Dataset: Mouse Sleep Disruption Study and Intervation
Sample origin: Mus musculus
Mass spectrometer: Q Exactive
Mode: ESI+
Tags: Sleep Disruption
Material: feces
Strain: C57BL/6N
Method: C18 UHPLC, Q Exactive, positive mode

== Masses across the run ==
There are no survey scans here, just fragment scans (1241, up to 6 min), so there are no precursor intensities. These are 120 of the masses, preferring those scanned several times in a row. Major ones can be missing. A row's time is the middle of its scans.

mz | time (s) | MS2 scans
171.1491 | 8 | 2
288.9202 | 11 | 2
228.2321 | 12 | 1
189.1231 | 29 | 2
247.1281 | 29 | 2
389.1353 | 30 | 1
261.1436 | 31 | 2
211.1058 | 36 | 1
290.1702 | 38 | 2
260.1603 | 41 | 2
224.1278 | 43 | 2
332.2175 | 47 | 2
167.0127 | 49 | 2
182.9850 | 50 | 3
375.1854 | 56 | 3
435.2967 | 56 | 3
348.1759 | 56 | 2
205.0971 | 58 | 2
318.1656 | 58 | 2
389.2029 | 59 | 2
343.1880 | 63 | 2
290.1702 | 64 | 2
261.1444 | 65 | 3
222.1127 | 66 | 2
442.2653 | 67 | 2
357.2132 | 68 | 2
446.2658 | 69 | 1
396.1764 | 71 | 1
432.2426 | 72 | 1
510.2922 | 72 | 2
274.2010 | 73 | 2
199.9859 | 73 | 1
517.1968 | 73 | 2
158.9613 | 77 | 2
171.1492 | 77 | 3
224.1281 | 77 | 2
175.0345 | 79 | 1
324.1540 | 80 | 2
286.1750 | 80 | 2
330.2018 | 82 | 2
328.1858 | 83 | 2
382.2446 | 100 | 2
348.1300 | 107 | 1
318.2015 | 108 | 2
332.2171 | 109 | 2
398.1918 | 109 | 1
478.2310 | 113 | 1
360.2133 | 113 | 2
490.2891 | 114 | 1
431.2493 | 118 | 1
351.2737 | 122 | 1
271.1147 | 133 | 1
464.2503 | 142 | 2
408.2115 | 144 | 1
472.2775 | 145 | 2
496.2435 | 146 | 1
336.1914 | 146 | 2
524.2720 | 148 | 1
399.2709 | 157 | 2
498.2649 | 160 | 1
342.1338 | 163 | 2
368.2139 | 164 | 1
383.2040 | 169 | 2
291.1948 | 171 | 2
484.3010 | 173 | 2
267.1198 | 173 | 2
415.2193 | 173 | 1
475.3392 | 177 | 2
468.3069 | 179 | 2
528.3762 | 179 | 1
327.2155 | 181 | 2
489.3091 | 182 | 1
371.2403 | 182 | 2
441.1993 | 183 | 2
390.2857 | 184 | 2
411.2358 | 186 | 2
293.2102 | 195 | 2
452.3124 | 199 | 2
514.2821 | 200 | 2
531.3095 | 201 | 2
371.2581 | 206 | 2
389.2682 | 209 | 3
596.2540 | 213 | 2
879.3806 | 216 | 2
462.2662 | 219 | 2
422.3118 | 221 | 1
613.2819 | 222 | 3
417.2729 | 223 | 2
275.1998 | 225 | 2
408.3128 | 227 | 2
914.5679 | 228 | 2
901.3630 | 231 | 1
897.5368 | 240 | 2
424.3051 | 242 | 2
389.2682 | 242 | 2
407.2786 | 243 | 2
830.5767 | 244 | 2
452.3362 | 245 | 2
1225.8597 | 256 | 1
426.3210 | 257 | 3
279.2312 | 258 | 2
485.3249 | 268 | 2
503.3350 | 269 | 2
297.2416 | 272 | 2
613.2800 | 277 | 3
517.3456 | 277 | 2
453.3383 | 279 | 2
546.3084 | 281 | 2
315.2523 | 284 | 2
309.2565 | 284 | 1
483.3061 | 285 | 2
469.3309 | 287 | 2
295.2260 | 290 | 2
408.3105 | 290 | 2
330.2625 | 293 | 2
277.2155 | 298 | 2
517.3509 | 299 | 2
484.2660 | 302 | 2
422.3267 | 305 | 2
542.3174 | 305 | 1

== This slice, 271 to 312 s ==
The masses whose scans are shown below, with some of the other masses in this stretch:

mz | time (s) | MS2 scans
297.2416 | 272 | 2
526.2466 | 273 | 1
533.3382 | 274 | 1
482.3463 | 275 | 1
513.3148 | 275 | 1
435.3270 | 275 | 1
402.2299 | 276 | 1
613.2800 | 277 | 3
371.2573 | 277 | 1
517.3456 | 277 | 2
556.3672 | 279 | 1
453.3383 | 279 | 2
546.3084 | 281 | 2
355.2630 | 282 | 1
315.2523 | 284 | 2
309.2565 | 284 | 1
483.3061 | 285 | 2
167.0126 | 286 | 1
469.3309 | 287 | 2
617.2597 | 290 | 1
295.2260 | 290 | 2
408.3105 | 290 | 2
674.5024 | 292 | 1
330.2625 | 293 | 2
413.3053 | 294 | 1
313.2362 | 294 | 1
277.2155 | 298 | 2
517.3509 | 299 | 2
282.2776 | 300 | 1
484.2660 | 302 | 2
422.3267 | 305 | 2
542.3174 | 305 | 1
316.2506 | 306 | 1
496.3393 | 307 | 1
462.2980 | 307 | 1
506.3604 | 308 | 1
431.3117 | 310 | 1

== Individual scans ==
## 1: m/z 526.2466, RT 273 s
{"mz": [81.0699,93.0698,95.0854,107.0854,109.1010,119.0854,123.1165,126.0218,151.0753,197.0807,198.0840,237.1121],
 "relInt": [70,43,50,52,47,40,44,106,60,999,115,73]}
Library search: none. Formula: undetermined. Fragments with one fitting formula: 107.0854 C8H11+, 81.0699 C6H9+.

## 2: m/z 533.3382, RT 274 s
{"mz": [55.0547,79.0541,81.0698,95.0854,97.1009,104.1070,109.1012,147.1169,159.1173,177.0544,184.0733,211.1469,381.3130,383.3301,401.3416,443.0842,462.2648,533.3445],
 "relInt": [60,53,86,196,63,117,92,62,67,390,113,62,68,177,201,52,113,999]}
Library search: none. Candidate ion formulas, none certain: C33H45N2O4+ 0.09. Fragments with one fitting formula: 159.1173 C12H15+, 147.1169 C11H15+, 109.1012 C8H13+, 104.1070 C5H14NO+, 97.1009 C7H13+, 95.0854 C7H11+, 81.0698 C6H9+, 79.0541 C6H7+, 55.0547 C4H7+. Commonly read as 104.1070 (choline), though other structures fit.

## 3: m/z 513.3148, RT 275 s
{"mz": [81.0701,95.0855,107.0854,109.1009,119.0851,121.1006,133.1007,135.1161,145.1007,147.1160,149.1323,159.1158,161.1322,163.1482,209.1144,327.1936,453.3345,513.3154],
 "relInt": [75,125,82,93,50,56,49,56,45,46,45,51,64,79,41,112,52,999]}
C29H46NaO6+; most likely C29H46O6 as [M+Na]+. No structure assigned. (p = 0.92).
Peak assignments: m/z 513.3154 C29H46NaO6+ precursor; m/z 209.1144 C10H18NaO3+; m/z 163.1482 C12H19+; m/z 161.1322 C12H17+; m/z 159.1158 C12H15+; m/z 149.1323 C11H17+; m/z 147.1160 C11H15+; m/z 145.1007 C11H13+; m/z 135.1161 C10H15+; m/z 133.1007 C10H13+; m/z 121.1006 C9H13+; m/z 119.0851 C9H11+; m/z 109.1009 C8H13+; m/z 107.0854 C8H11+; m/z 95.0855 C7H11+; m/z 81.0701 C6H9+
Chance of each structure for C29H46O6 [M+Na]+: C=C(C)C(CC(O)C(C)(O)C1CCC2C3=CC(=O)C4CC(O)C(O)CC4(C)C3CCC21C)C(C)O: 0.11; other: 0.89

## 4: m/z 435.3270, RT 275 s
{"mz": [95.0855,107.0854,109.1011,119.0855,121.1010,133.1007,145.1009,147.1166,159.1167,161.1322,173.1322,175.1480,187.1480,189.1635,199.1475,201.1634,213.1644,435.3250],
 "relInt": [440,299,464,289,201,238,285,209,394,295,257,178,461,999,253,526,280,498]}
Composition C30H43O2+; not identified further. (p = 1.00).
Peak assignments: m/z 435.3250 C30H43O2+ precursor; m/z 213.1644 C16H21+; m/z 201.1634 C15H21+; m/z 199.1475 C15H19+; m/z 189.1635 C14H21+; m/z 187.1480 C14H19+; m/z 175.1480 C13H19+; m/z 173.1322 C13H17+; m/z 161.1322 C12H17+; m/z 159.1167 C12H15+; m/z 147.1166 C11H15+; m/z 145.1009 C11H13+; m/z 133.1007 C10H13+; m/z 121.1010 C9H13+; m/z 119.0855 C9H11+; m/z 109.1011 C8H13+; m/z 107.0854 C8H11+; m/z 95.0855 C7H11+

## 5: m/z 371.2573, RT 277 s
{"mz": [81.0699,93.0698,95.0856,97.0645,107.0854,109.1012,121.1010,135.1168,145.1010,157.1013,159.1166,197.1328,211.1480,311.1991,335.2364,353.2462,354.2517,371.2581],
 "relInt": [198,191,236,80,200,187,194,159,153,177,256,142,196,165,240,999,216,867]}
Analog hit: Deoxycholic acid | CC(CCC(=O)O)C1CCC2C3CCC4CC(O)CCC4(C)C3CC(O)C12C | [M+H-H2O]+ | delta -4.0313 | -H4. Ion formula C24H35O3+. Treat the relationship as a lead only.
Peak assignments: m/z 371.2581 C24H35O3+ precursor; m/z 353.2462 C24H33O2+ (H2O lost); m/z 335.2364 C24H31O+ (2 H2O lost); m/z 211.1480 C16H19+ (C8H16O3 lost); m/z 197.1328 C15H17+ (C9H18O3 lost); m/z 159.1166 C12H15+; m/z 157.1013 C12H13+; m/z 145.1010 C11H13+; m/z 135.1168 C10H15+; m/z 121.1010 C9H13+; m/z 109.1012 C8H13+; m/z 107.0854 C8H11+; m/z 95.0856 C7H11+; m/z 93.0698 C7H9+; m/z 81.0699 C6H9+

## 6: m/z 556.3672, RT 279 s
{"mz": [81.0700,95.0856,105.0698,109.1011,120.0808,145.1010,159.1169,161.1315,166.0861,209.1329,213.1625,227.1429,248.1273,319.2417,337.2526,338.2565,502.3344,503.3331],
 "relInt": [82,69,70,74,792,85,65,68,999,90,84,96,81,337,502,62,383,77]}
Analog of Met-CA (CSCCC(NC(=O)CCC(C)C1CCC2C3C(O)CC4CC(O)CCC4(C)C3CC(O)C12C)C(=O)O); mass difference +16.0313, +CH4. Likely C30H53NO6S, observed as [M+H]+. The link is tentative.
Peak assignments: m/z 502.3344 C30H48NO3S+ (3 H2O lost); m/z 248.1273 C14H18NO3+; m/z 227.1429 C16H19O+; m/z 213.1625 C16H21+; m/z 209.1329 C16H17+; m/z 166.0861 C9H12NO2+; m/z 161.1315 C12H17+; m/z 159.1169 C12H15+; m/z 145.1010 C11H13+; m/z 120.0808 C8H10N+; m/z 105.0698 C8H9+; m/z 95.0856 C7H11+

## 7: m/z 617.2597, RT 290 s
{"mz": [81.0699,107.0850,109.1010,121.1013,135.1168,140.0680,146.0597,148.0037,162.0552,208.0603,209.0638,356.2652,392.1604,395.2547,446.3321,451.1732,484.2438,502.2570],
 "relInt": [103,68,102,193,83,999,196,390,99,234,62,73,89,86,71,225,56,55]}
Best ion formula, uncertain: C33H37N4O8+. (p = 0.53).
Peak assignments: m/z 502.2570 C31H36NO5+ (C2HN3O3 lost); m/z 392.1604 C22H22N3O4+; m/z 208.0603 C10H10NO4+; m/z 162.0552 C9H8NO2+; m/z 146.0597 C9H8NO+; m/z 135.1168 C10H15+; m/z 121.1013 C9H13+; m/z 109.1010 C8H13+; m/z 107.0850 C8H11+; m/z 81.0699 C6H9+

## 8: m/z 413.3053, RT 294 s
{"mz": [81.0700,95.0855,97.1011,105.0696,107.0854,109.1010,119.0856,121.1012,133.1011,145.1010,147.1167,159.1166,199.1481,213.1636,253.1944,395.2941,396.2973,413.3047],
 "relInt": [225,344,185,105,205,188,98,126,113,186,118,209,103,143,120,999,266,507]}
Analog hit: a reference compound | CC(CCCC(CO)C(=O)O)C1CCC2C3C(O)CC4CC(O)CCC4(C)C3CC(O)C12C | [M+H-2H2O]+ | delta -18.0106 | -H2O. Ion formula C27H41O3+. Treat the relationship as a lead only.
Peak assignments: m/z 413.3047 C27H41O3+ precursor; m/z 395.2941 C27H39O2+ (H2O lost); m/z 253.1944 C19H25+ (C8H16O3 lost); m/z 213.1636 C16H21+; m/z 199.1481 C15H19+; m/z 159.1166 C12H15+; m/z 147.1167 C11H15+; m/z 145.1010 C11H13+; m/z 133.1011 C10H13+; m/z 121.1012 C9H13+; m/z 119.0856 C9H11+; m/z 109.1010 C8H13+; m/z 107.0854 C8H11+; m/z 105.0696 C8H9+; m/z 95.0855 C7H11+

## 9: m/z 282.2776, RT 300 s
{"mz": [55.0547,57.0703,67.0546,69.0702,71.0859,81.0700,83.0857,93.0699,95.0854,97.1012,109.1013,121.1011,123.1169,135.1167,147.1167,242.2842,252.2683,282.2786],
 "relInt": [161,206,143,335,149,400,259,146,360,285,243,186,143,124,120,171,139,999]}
Composition C18H36NO+; not identified further. (p = 1.00).
Peak assignments: m/z 282.2786 C18H36NO+ precursor; m/z 252.2683 C17H34N+ (CH2O lost); m/z 147.1167 C11H15+; m/z 135.1167 C10H15+; m/z 123.1169 C9H15+ (C9H21NO lost); m/z 121.1011 C9H13+; m/z 109.1013 C8H13+ (C10H23NO lost); m/z 97.1012 C7H13+ (C11H23NO lost); m/z 95.0854 C7H11+ (C11H25NO lost); m/z 93.0699 C7H9+; m/z 83.0857 C6H11+ (C12H25NO lost); m/z 81.0700 C6H9+; m/z 71.0859 C5H11+; m/z 69.0702 C5H9+; m/z 67.0546 C5H7+; m/z 57.0703 C4H9+; m/z 55.0547 C4H7+

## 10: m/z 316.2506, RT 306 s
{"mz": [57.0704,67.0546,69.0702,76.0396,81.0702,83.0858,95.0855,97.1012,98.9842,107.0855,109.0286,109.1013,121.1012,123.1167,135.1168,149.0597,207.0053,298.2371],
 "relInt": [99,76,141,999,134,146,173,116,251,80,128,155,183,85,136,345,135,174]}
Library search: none. Formula: undetermined. Fragments with one fitting formula: 123.1167 C9H15+, 109.1013 C8H13+, 109.0286 C6H5O2+, 107.0855 C8H11+, 97.1012 C7H13+, 95.0855 C7H11+, 83.0858 C6H11+, 81.0702 C6H9+, 76.0396 C2H6NO2+, 69.0702 C5H9+, 67.0546 C5H7+, 57.0704 C4H9+.

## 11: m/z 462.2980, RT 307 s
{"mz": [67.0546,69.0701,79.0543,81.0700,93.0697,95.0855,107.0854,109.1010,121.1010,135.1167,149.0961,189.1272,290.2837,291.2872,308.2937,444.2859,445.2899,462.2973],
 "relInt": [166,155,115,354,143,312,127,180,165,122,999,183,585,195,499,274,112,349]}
Probably LPE O-18:3, C23H44NO6P, as [M+H]+. A better scan would help confirm this. (p = 0.76).
Peak assignments: m/z 462.2973 C23H45NO6P+ precursor; m/z 444.2859 C23H43NO5P+ (H2O lost); m/z 308.2937 C20H38NO+ (C3H7O5P lost); m/z 290.2837 C20H36N+ (C3H9O6P lost); m/z 189.1272 C13H17O+; m/z 149.0961 C10H13O+; m/z 135.1167 C10H15+; m/z 121.1010 C9H13+; m/z 109.1010 C8H13+; m/z 107.0854 C8H11+; m/z 95.0855 C7H11+; m/z 93.0697 C7H9+; m/z 81.0700 C6H9+; m/z 79.0543 C6H7+; m/z 69.0701 C5H9+; m/z 67.0546 C5H7+

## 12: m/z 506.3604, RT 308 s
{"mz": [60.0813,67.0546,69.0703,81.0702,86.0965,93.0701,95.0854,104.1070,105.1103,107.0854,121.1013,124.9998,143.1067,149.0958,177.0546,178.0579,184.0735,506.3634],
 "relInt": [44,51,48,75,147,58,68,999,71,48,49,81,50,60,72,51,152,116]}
Probably LPC O-18:2, C26H52NO6P, as [M+H]+. (p = 0.74).
Peak assignments: m/z 506.3634 C26H53NO6P+ precursor; m/z 184.0735 C5H15NO4P+; m/z 177.0546 C10H9O3+; m/z 149.0958 C10H13O+; m/z 143.1067 C8H15O2+; m/z 124.9998 C2H6O4P+; m/z 121.1013 C9H13+; m/z 107.0854 C8H11+; m/z 104.1070 C5H14NO+; m/z 95.0854 C7H11+; m/z 93.0701 C7H9+; m/z 86.0965 C5H12N+; m/z 81.0702 C6H9+; m/z 69.0703 C5H9+; m/z 67.0546 C5H7+; m/z 60.0813 C3H10N+

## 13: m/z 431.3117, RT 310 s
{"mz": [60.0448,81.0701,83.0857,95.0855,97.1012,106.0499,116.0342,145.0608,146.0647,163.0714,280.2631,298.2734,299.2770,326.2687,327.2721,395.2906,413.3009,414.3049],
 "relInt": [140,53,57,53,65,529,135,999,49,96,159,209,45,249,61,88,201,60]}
C22H43N2O6+; most likely C22H42N2O6 as [M+H]+. No structure assigned. (p = 0.98). Class: Carboxylic acids and derivatives.
Peak assignments: m/z 413.3009 C22H41N2O5+ (H2O lost); m/z 395.2906 C22H39N2O4+ (2 H2O lost); m/z 326.2687 C19H36NO3+ (C3H7NO3 lost); m/z 298.2734 C18H36NO2+ (C4H7NO4 lost); m/z 280.2631 C18H34NO+ (C4H9NO5 lost); m/z 163.0714 C5H11N2O4+; m/z 145.0608 C5H9N2O3+; m/z 116.0342 C4H6NO3+; m/z 106.0499 C3H8NO3+; m/z 97.1012 C7H13+; m/z 95.0855 C7H11+; m/z 83.0857 C6H11+; m/z 81.0701 C6H9+; m/z 60.0448 C2H6NO+

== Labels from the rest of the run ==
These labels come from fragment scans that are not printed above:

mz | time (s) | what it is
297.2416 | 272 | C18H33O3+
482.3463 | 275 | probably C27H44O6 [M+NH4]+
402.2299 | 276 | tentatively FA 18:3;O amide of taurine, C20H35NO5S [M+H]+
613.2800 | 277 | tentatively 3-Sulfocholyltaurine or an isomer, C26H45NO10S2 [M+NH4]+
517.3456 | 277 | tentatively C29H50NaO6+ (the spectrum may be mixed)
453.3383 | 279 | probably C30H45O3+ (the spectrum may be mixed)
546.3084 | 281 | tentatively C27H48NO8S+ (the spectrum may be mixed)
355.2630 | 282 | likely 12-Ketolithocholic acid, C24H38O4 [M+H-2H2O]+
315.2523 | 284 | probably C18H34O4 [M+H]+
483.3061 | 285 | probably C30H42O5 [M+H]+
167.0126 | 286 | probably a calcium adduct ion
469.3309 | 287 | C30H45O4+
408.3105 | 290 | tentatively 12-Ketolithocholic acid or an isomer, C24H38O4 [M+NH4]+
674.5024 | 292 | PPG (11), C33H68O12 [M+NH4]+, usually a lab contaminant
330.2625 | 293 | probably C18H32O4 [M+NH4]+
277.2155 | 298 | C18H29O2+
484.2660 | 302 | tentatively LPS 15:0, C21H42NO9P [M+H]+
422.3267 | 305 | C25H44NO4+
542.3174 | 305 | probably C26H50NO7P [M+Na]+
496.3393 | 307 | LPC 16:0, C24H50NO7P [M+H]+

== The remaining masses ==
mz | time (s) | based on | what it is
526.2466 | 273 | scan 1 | unassigned
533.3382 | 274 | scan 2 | unassigned
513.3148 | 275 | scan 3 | probably C29H46O6 [M+Na]+
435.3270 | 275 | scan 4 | C30H43O2+
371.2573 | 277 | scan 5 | C24H35O3+
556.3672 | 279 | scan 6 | probably C30H53NO6S [M+H]+
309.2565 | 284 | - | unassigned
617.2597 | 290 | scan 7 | tentatively C33H37N4O8+
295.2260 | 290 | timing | probably [M+H-H2O]+ of the molecule that gives 330.2625 (C18H32O4)
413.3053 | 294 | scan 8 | C27H41O3+
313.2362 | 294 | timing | probably [M+H]+ of the molecule that gives 330.2625 (C18H32O4)
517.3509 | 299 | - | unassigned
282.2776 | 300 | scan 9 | C18H36NO+
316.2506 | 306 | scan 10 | unassigned
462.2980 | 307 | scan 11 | likely LPE O-18:3, C23H44NO6P [M+H]+
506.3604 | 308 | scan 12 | likely LPC O-18:2, C26H52NO6P [M+H]+
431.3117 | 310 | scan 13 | probably C22H42N2O6 [M+H]+

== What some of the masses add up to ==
- At 293 s, 3 masses probably come from one molecule, C18H32O4: 330.2625 [M+NH4]+, 313.2362 [M+H]+ and 295.2260 [M+H-H2O]+.